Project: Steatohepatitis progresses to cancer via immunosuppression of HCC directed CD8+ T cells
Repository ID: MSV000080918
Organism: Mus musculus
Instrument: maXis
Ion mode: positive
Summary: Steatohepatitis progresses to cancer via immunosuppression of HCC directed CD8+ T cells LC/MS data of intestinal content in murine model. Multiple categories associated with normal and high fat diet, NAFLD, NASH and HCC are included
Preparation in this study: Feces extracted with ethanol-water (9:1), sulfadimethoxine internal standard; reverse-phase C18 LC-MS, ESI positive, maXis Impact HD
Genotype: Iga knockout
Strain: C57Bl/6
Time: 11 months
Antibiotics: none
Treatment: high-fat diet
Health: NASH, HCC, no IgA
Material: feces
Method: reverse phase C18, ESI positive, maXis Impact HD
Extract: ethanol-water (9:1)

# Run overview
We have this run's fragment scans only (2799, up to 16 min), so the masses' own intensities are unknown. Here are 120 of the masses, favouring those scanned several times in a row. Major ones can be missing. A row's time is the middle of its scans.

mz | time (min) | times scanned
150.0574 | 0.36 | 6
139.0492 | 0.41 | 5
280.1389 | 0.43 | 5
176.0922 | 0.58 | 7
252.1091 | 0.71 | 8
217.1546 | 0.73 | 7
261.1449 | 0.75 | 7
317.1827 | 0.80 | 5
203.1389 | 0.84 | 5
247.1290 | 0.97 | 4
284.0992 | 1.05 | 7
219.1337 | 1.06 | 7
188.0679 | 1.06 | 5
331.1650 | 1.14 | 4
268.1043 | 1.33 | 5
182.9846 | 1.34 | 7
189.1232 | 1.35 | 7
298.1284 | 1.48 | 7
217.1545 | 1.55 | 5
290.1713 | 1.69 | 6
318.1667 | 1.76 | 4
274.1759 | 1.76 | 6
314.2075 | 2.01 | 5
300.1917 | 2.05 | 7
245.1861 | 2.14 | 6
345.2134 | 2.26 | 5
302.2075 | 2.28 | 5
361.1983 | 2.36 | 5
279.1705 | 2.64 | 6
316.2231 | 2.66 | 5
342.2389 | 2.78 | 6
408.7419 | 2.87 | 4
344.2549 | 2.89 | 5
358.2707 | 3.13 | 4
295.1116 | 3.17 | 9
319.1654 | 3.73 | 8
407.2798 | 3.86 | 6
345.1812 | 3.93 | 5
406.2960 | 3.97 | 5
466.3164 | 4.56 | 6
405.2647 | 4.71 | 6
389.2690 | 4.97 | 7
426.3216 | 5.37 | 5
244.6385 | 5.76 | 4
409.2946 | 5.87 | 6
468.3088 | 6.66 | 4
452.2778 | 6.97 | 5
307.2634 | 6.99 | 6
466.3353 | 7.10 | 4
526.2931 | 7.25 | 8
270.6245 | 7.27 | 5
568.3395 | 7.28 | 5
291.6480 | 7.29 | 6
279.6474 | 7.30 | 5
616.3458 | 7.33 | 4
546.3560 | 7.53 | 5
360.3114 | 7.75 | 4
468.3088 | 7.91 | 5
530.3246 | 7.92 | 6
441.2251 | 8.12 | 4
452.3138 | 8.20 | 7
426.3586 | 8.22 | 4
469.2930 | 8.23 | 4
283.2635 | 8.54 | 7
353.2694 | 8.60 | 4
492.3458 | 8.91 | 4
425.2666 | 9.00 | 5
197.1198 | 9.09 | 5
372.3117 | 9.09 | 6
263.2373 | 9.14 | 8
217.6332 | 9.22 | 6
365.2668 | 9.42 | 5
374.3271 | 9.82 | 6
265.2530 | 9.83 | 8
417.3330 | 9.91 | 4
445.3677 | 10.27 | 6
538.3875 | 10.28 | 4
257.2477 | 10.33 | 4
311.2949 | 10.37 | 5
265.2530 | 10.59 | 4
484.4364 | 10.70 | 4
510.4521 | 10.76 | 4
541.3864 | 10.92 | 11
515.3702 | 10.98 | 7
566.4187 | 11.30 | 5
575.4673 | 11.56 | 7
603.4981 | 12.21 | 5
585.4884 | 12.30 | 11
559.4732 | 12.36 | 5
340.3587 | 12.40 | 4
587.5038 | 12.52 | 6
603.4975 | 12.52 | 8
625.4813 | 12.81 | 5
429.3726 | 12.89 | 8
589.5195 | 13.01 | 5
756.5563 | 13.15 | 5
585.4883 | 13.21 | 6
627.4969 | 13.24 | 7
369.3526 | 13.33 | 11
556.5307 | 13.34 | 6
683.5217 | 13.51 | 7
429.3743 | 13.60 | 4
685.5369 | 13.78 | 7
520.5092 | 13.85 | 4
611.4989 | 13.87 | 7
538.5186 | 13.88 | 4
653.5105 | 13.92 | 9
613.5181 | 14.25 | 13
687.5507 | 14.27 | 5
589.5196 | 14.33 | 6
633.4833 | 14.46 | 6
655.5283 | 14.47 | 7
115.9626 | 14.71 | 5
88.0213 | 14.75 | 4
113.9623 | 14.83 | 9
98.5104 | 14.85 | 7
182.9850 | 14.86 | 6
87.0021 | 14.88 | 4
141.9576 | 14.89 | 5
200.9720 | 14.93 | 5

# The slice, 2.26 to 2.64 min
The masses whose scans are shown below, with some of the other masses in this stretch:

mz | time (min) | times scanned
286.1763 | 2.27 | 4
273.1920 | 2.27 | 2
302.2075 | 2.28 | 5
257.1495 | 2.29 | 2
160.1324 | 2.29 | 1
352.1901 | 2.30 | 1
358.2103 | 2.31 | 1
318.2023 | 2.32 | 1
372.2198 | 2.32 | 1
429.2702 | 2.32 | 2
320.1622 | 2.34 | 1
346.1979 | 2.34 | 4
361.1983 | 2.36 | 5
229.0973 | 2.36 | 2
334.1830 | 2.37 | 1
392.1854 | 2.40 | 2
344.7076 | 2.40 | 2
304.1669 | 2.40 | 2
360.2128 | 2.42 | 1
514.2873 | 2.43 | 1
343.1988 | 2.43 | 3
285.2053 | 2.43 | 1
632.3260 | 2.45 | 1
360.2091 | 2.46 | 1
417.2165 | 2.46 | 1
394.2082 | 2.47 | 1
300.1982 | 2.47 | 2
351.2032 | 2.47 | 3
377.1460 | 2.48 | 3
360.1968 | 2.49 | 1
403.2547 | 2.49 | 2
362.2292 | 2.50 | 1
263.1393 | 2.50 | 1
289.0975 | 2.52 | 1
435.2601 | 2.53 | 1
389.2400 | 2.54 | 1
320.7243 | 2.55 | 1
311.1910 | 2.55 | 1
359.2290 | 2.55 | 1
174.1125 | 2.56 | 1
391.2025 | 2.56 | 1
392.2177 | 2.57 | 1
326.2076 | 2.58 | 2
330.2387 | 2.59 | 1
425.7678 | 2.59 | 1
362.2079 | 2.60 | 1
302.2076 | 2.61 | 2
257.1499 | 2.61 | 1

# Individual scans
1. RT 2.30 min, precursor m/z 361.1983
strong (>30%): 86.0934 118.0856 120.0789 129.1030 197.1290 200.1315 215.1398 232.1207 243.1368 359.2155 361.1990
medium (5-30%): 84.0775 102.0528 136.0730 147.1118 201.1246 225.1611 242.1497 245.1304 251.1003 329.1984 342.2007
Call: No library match. No formula scored well. Losses from the precursor: C6H10O4 to 215.1398. Low-mass fragments fit 147.1118 C6H15N2O2+, 118.0856 C5H12NO2+.

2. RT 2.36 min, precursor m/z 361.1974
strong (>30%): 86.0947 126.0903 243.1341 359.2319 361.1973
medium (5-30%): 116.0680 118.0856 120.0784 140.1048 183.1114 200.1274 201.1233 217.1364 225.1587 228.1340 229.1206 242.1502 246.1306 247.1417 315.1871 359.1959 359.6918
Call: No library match. No formula scored well. Low-mass fragments fit 118.0856 C5H12NO2+.

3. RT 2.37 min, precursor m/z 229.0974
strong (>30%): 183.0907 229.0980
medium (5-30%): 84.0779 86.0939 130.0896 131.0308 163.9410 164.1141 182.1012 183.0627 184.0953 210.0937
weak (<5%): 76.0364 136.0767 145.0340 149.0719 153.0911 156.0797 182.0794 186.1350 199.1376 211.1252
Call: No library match. Ranked ion formulas (unconfirmed): C13H13N2O2+ 0.55. The first would be C13H12N2O2 as [M+H]+. If C13H13N2O2+: fragment formulas: 183.0907 C12H11N2+, 156.0797 C11H10N+. Losses from the precursor: CH2O2 to 183.0907.

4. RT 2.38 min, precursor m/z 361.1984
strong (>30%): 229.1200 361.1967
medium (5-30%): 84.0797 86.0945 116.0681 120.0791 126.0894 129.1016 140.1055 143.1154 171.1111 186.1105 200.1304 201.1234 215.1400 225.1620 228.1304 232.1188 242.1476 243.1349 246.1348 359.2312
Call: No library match. No formula scored well. Losses from the precursor: C6H10O4 to 215.1400. Low-mass fragments fit 84.0797 C5H10N+. Commonly read as 84.0797 (lysine or pipecolate immonium), though other structures fit.

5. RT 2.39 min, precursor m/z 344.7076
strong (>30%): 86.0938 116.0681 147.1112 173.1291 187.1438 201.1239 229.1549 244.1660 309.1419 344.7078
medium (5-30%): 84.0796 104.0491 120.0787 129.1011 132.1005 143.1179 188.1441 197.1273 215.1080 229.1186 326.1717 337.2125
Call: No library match. No formula scored well. Low-mass fragments fit 143.1179 C7H15N2O+, 104.0491 C7H6N+.

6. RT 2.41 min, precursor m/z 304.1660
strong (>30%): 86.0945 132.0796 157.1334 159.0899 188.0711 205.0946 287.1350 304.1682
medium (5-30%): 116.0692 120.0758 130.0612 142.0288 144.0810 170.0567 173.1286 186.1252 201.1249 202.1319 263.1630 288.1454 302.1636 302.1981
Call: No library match. No formula scored well. Low-mass fragments fit 157.1334 C8H17N2O+, 144.0810 C10H10N+, 132.0796 C9H10N+.

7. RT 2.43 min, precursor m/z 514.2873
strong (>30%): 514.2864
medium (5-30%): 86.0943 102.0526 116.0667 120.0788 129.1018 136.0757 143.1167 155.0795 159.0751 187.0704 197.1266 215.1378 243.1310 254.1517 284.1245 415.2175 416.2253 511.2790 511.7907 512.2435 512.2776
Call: Ion C23H40N5O8+, likely [M+H]+ of C23H39N5O8; structure open. This scan alone may not settle the call. Confidence 0.87.
Annotated peaks:
514.2864: C23H40N5O8+ precursor
416.2253: C20H34NO8+ (loss of C3H6N4)
415.2175: C18H31N4O7+ (loss of C5H9NO)
243.1310: C9H17N5O3+•
215.1378: C10H19N2O3+
197.1266: C8H15N5O+•
187.0704: C7H11N2O4+
159.0751: C6H11N2O3+
155.0795: C5H9N5O+•
143.1167: C7H15N2O+
136.0757: C8H10NO+
129.1018: C6H13N2O+

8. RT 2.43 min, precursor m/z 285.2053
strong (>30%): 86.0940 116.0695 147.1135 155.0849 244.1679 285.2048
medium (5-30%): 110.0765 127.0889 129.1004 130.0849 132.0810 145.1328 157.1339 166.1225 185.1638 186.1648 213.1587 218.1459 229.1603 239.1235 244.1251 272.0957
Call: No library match. No formula scored well. Low-mass fragments fit 132.0810 C9H10N+.

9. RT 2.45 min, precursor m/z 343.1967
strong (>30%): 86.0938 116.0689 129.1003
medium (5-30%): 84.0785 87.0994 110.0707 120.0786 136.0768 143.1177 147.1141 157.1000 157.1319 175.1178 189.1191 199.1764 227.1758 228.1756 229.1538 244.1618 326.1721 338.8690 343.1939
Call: The ion is C15H27N4O5+. This scan alone may not settle the call.

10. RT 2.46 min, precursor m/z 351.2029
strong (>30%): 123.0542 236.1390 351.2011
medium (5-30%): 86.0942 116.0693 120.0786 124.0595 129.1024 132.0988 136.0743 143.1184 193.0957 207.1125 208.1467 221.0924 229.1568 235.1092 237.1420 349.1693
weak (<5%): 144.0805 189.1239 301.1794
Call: Best ion formula, uncertain: C17H27N4O4+. Confidence 0.54.
Annotated peaks:
351.2011: C17H27N4O4+ precursor
236.1390: C12H18N3O2+
221.0924: C11H13N2O3+
207.1125: C11H15N2O2+
193.0957: C10H13N2O2+
129.1024: C6H13N2O+
123.0542: C6H7N2O+
116.0693: C5H10NO2+

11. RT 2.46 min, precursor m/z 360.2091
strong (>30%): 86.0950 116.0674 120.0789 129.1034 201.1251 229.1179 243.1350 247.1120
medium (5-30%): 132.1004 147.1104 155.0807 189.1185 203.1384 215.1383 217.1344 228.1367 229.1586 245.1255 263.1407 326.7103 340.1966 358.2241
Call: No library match. No formula scored well.

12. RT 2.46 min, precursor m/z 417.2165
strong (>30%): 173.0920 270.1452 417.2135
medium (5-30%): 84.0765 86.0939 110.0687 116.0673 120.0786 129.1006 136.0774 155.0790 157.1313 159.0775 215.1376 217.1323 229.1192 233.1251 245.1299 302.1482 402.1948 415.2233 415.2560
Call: Tentatively NC(Cc1ccccc1)C(=O)N1CCCC1C(=O)NCC(=O)N1CCCC1C(=O)O or a related isomer (C21H28N4O5, [M+H]+). Confidence 0.68.
Annotated peaks:
417.2135: C21H29N4O5+ precursor
302.1482: C16H20N3O3+
229.1192: C13H15N3O+•
217.1323: C13H17N2O+
215.1376: C10H19N2O3+
173.0920: C7H13N2O3+

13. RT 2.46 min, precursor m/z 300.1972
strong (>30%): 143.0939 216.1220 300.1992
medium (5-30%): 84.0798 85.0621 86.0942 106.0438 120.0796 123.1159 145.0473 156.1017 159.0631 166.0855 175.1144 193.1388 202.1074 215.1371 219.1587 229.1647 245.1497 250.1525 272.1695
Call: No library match. No formula scored well. Low-mass fragments fit 156.1017 C8H14NO2+, 123.1159 C9H15+, 84.0798 C5H10N+. Commonly read as 84.0798 (lysine or pipecolate immonium), though other structures fit.

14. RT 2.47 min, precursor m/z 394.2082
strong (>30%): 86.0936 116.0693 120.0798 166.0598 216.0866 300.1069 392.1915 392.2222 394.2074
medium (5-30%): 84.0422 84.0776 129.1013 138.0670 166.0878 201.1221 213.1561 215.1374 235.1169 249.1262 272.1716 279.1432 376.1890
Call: Ion C18H28N5O5+, likely [M+H]+ of C18H27N5O5; structure open. This scan alone may not settle the call. Confidence 0.70.
Annotated peaks:
394.2074: C18H28N5O5+ precursor
279.1432: C13H19N4O3+
272.1716: C11H22N5O3+
249.1262: C16H15N3+•
235.1169: C11H15N4O2+
215.1374: C10H19N2O3+
201.1221: C9H17N2O3+
166.0598: C7H8N3O2+
138.0670: C8H10O2+•
129.1013: C6H13N2O+
120.0798: C8H10N+
116.0693: C5H10NO2+

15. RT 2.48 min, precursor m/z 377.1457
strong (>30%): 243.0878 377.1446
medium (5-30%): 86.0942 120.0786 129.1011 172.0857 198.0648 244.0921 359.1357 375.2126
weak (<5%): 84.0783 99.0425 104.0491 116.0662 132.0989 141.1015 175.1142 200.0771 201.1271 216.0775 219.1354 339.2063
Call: [M+H]+ of C17H20N4O6; best candidate, uncertain: Riboflavin, Cc1cc2nc3c(=O)[nH]c(=O)nc-3n(CC(O)C(O)C(O)CO)c2cc1C. Confidence 0.58.
Candidates for C17H20N4O6 [M+H]+, with the chance of each:
Riboflavin, Cc1cc2nc3c(=O)[nH]c(=O)nc-3n(CC(O)C(O)C(O)CO)c2cc1C 58%
Cc1ccc2c(nc3c(=O)[nH]c(=O)nc-3n2CC(O)C(O)C(O)CO)c1C 8%
Cc1cc2nc3[nH]c(=O)n(CC(O)C(O)C(O)CO)c(=O)c3nc2cc1C 3%
other 31%
Annotated peaks:
377.1446: C17H21N4O6+ precursor
359.1357: C17H19N4O5+ (loss of H2O)
201.1271: C14H17O+
198.0648: C11H8N3O+
172.0857: C10H10N3+
141.1015: C7H13N2O+
129.1011: C6H13N2O+
104.0491: C7H6N+

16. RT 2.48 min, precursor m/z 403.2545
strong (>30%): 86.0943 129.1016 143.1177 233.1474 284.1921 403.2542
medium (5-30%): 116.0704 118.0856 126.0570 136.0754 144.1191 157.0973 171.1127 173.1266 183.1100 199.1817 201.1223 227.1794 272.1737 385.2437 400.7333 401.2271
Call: Best ion formula, uncertain: C18H35N4O6+. This ion alone may not settle the call.

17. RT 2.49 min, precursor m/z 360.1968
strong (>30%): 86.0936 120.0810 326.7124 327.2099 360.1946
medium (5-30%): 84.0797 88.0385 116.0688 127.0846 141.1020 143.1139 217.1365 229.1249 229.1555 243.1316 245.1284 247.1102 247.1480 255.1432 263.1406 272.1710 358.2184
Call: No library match. No formula scored well. Low-mass fragments fit 141.1020 C7H13N2O+, 120.0810 C8H10N+, 88.0385 C3H6NO2+, 84.0797 C5H10N+. Commonly read as 120.0810 (phenylalanine immonium), though other structures fit.

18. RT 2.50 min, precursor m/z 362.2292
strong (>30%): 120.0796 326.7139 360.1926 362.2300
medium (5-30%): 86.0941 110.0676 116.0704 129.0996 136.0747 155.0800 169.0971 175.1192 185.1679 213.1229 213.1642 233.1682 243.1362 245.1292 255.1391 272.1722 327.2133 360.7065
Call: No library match. No formula scored well. Low-mass fragments fit 120.0796 C8H10N+, 116.0704 C5H10NO2+. Commonly read as 120.0796 (phenylalanine immonium), though other structures fit.

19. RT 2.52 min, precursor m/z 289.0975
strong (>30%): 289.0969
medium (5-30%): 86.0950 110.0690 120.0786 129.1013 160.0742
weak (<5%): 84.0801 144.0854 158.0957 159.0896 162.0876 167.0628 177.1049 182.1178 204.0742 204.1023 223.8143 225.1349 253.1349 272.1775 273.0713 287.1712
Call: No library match. No formula scored well. Low-mass fragments fit 84.0801 C5H10N+. Commonly read as 84.0801 (lysine or pipecolate immonium), though other structures fit.

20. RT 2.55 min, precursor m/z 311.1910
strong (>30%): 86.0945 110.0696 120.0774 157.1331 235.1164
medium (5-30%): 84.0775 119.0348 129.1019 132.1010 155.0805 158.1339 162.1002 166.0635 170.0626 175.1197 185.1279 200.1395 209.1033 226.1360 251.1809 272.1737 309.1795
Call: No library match. No formula scored well. Low-mass fragments fit 157.1331 C8H17N2O+, 129.1019 C6H13N2O+.

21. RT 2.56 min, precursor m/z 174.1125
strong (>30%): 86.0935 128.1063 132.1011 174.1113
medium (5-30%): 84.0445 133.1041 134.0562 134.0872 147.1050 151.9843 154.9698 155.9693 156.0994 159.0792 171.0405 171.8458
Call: Ion C8H16NO3+, likely [M+H]+ of C8H15NO3; structure open. Confidence 0.92. Class: Carboxylic acids and derivatives. This scan alone may not settle the call.
Candidates for C8H15NO3 [M+H]+, with the chance of each:
N-acetyl-l-leucine, CC(=O)NC(CC(C)C)C(=O)O 19%
N-Acetyl-allo-isoleucine, CCC(C)C(NC(C)=O)C(=O)O 4%
other 77%
Annotated peaks:
174.1113: C8H16NO3+ precursor
132.1011: C6H14NO2+ (loss of C2H2O)
128.1063: C7H14NO+ (loss of CH2O2)
84.0445: C4H6NO+ (loss of C4H10O2)

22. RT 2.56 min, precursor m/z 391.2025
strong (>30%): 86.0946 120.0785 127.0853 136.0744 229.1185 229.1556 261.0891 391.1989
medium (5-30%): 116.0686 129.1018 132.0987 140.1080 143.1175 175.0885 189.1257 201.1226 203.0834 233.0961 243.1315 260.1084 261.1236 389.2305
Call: Ion C16H31N4O5S+, likely [M+H]+ of C16H30N4O5S; structure open. This scan alone may not settle the call. Confidence 0.71.
Annotated peaks:
391.1989: C16H31N4O5S+ precursor
261.1236: C14H17N2O3+
261.0891: C10H17N2O4S+
229.1556: C14H19N3+•
229.1185: C10H17N2O4+
203.0834: C8H15N2O2S+
201.1226: C9H17N2O3+
189.1257: C11H15N3+•
175.0885: C7H15N2OS+
143.1175: C7H15N2O+
136.0744: C8H10NO+
129.1018: C6H13N2O+
127.0853: C6H11N2O+

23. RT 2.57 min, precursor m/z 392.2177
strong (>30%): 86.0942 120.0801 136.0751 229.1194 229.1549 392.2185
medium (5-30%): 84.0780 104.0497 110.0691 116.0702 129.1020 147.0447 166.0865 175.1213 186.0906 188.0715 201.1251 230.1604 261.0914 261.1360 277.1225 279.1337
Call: Ion C20H30N3O5+, likely [M+H]+ of C20H29N3O5; structure open. Confidence 0.74.
Candidates for C20H29N3O5 [M+H]+, with the chance of each:
Tyr-Pro-Ile, CCC(C)C(NC(=O)C1CCCN1C(=O)C(N)Cc1ccc(O)cc1)C(=O)O 8%
Tyr-Pro-Leu, CC(C)CC(NC(=O)C1CCCN1C(=O)C(N)Cc1ccc(O)cc1)C(=O)O 7%
other 85%
Annotated peaks:
392.2185: C20H30N3O5+ precursor
279.1337: C14H19N2O4+
277.1225: C19H17O2+
261.1360: C15H19NO3+•
229.1549: C11H21N2O3+
229.1194: C13H15N3O+•
201.1251: C12H15N3+•
186.0906: C12H12NO+
166.0865: C9H12NO2+
136.0751: C8H10NO+
129.1020: C6H13N2O+
120.0801: C8H10N+
116.0702: C5H10NO2+
104.0497: C7H6N+

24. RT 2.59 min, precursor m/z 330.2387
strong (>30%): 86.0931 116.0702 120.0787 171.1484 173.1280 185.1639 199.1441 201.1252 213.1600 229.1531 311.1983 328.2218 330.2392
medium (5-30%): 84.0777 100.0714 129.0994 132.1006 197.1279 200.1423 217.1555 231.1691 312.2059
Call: Ion C16H32N3O4+, likely [M+H]+ of C16H31N3O4; structure open. Confidence 0.96.
Annotated peaks:
330.2392: C16H32N3O4+ precursor
231.1691: C11H23N2O3+ (loss of C5H9NO)
229.1531: C11H21N2O3+
217.1555: C13H19N3+•
213.1600: C11H21N2O2+
200.1423: C14H18N+
199.1441: C10H19N2O2+
197.1279: C10H17N2O2+
185.1639: C10H21N2O+
173.1280: C8H17N2O2+
171.1484: C9H19N2O+
132.1006: C6H14NO2+
116.0702: C5H10NO2+

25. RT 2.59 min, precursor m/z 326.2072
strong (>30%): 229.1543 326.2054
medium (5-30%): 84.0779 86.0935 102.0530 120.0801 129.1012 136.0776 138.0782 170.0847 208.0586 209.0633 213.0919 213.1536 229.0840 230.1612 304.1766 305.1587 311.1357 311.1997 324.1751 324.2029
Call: Ion C16H28N3O4+, likely [M+H]+ of C16H27N3O4; structure open. Confidence 0.79.
Candidates, with the chance of each:
CC(C)C(NC(=O)C1CCN(C(=O)C2CCCN2)CC1)C(=O)O as [M+H]+ 14%
Bestatin, CC(C)CC(NC(=O)C(O)C(N)Cc1ccccc1)C(=O)O as [M+NH4]+ 13%
Pro-Pro-Leu, CC(C)CC(NC(=O)C1CCCN1C(=O)C1CCCN1)C(=O)O as [M+H]+ 5%
Pro-Pro-Ile, CCC(C)C(NC(=O)C1CCCN1C(=O)C1CCCN1)C(=O)O as [M+H]+ 5%
other 63%
Annotated peaks:
326.2054: C16H28N3O4+ precursor
229.1543: C11H21N2O3+ (loss of C5H7NO)
129.1012: C6H13N2O+
120.0801: C8H10N+

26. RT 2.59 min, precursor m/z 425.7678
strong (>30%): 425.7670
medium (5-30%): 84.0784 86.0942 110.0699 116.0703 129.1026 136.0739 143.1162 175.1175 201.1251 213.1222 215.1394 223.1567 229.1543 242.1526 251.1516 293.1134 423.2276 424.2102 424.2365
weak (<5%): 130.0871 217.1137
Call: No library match. No formula scored well. Low-mass fragments fit 129.1026 C6H13N2O+, 116.0703 C5H10NO2+.

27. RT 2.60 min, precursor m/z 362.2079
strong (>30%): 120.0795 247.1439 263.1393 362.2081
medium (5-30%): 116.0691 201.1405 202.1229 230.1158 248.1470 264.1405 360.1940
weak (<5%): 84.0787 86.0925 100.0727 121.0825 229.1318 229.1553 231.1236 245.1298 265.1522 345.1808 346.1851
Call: Ion C19H28N3O4+, likely [M+H]+ of C19H27N3O4; structure open. This scan alone may not settle the call. Confidence 0.92.
Annotated peaks:
362.2081: C19H28N3O4+ precursor
345.1808: C19H25N2O4+ (loss of NH3)
263.1393: C14H19N2O3+ (loss of C5H9NO)
247.1439: C14H19N2O2+
230.1158: C14H16NO2+
202.1229: C13H16NO+
120.0795: C8H10N+

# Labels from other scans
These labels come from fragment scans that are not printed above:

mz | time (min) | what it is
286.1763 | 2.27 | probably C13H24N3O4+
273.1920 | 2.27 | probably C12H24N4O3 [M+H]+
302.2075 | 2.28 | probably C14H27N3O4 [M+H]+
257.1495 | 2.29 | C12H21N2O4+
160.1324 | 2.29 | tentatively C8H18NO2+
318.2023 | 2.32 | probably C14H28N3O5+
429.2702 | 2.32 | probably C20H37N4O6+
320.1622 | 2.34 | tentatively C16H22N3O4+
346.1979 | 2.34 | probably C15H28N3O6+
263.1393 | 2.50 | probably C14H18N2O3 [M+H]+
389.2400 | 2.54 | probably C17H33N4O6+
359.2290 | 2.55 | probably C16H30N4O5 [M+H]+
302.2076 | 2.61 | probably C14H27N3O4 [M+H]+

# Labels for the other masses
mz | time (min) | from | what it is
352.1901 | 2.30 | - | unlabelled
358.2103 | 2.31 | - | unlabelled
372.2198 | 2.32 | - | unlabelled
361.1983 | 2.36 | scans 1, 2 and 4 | unlabelled
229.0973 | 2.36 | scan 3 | unlabelled
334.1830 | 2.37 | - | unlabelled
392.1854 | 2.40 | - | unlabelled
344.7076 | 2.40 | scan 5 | unlabelled
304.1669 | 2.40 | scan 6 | unlabelled
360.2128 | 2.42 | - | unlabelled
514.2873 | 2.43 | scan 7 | probably C23H39N5O8 [M+H]+
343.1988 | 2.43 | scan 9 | probably C15H27N4O5+
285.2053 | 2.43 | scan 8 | unlabelled
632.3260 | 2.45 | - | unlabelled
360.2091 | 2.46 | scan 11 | unlabelled
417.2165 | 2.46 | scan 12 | tentatively NC(Cc1ccccc1)C(=O)N1CCCC1C(=O)NCC(=O)N1CCCC1C(=O)O or an isomer, C21H28N4O5 [M+H]+
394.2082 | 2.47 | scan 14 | probably C18H27N5O5 [M+H]+
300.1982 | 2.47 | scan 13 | unlabelled
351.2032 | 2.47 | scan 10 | tentatively C17H27N4O4+
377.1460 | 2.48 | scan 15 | tentatively Riboflavin, C17H20N4O6 [M+H]+
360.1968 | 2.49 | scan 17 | unlabelled
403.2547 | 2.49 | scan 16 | tentatively C18H35N4O6+
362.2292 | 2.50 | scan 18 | unlabelled
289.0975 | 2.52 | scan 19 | unlabelled
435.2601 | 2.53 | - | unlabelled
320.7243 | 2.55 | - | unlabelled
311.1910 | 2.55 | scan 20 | unlabelled
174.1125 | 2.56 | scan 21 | probably C8H15NO3 [M+H]+
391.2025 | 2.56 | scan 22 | probably C16H30N4O5S [M+H]+
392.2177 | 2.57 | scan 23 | probably C20H29N3O5 [M+H]+
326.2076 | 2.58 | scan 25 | probably C16H27N3O4 [M+H]+
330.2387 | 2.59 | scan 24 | probably C16H31N3O4 [M+H]+
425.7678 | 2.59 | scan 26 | unlabelled
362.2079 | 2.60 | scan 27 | probably C19H27N3O4 [M+H]+
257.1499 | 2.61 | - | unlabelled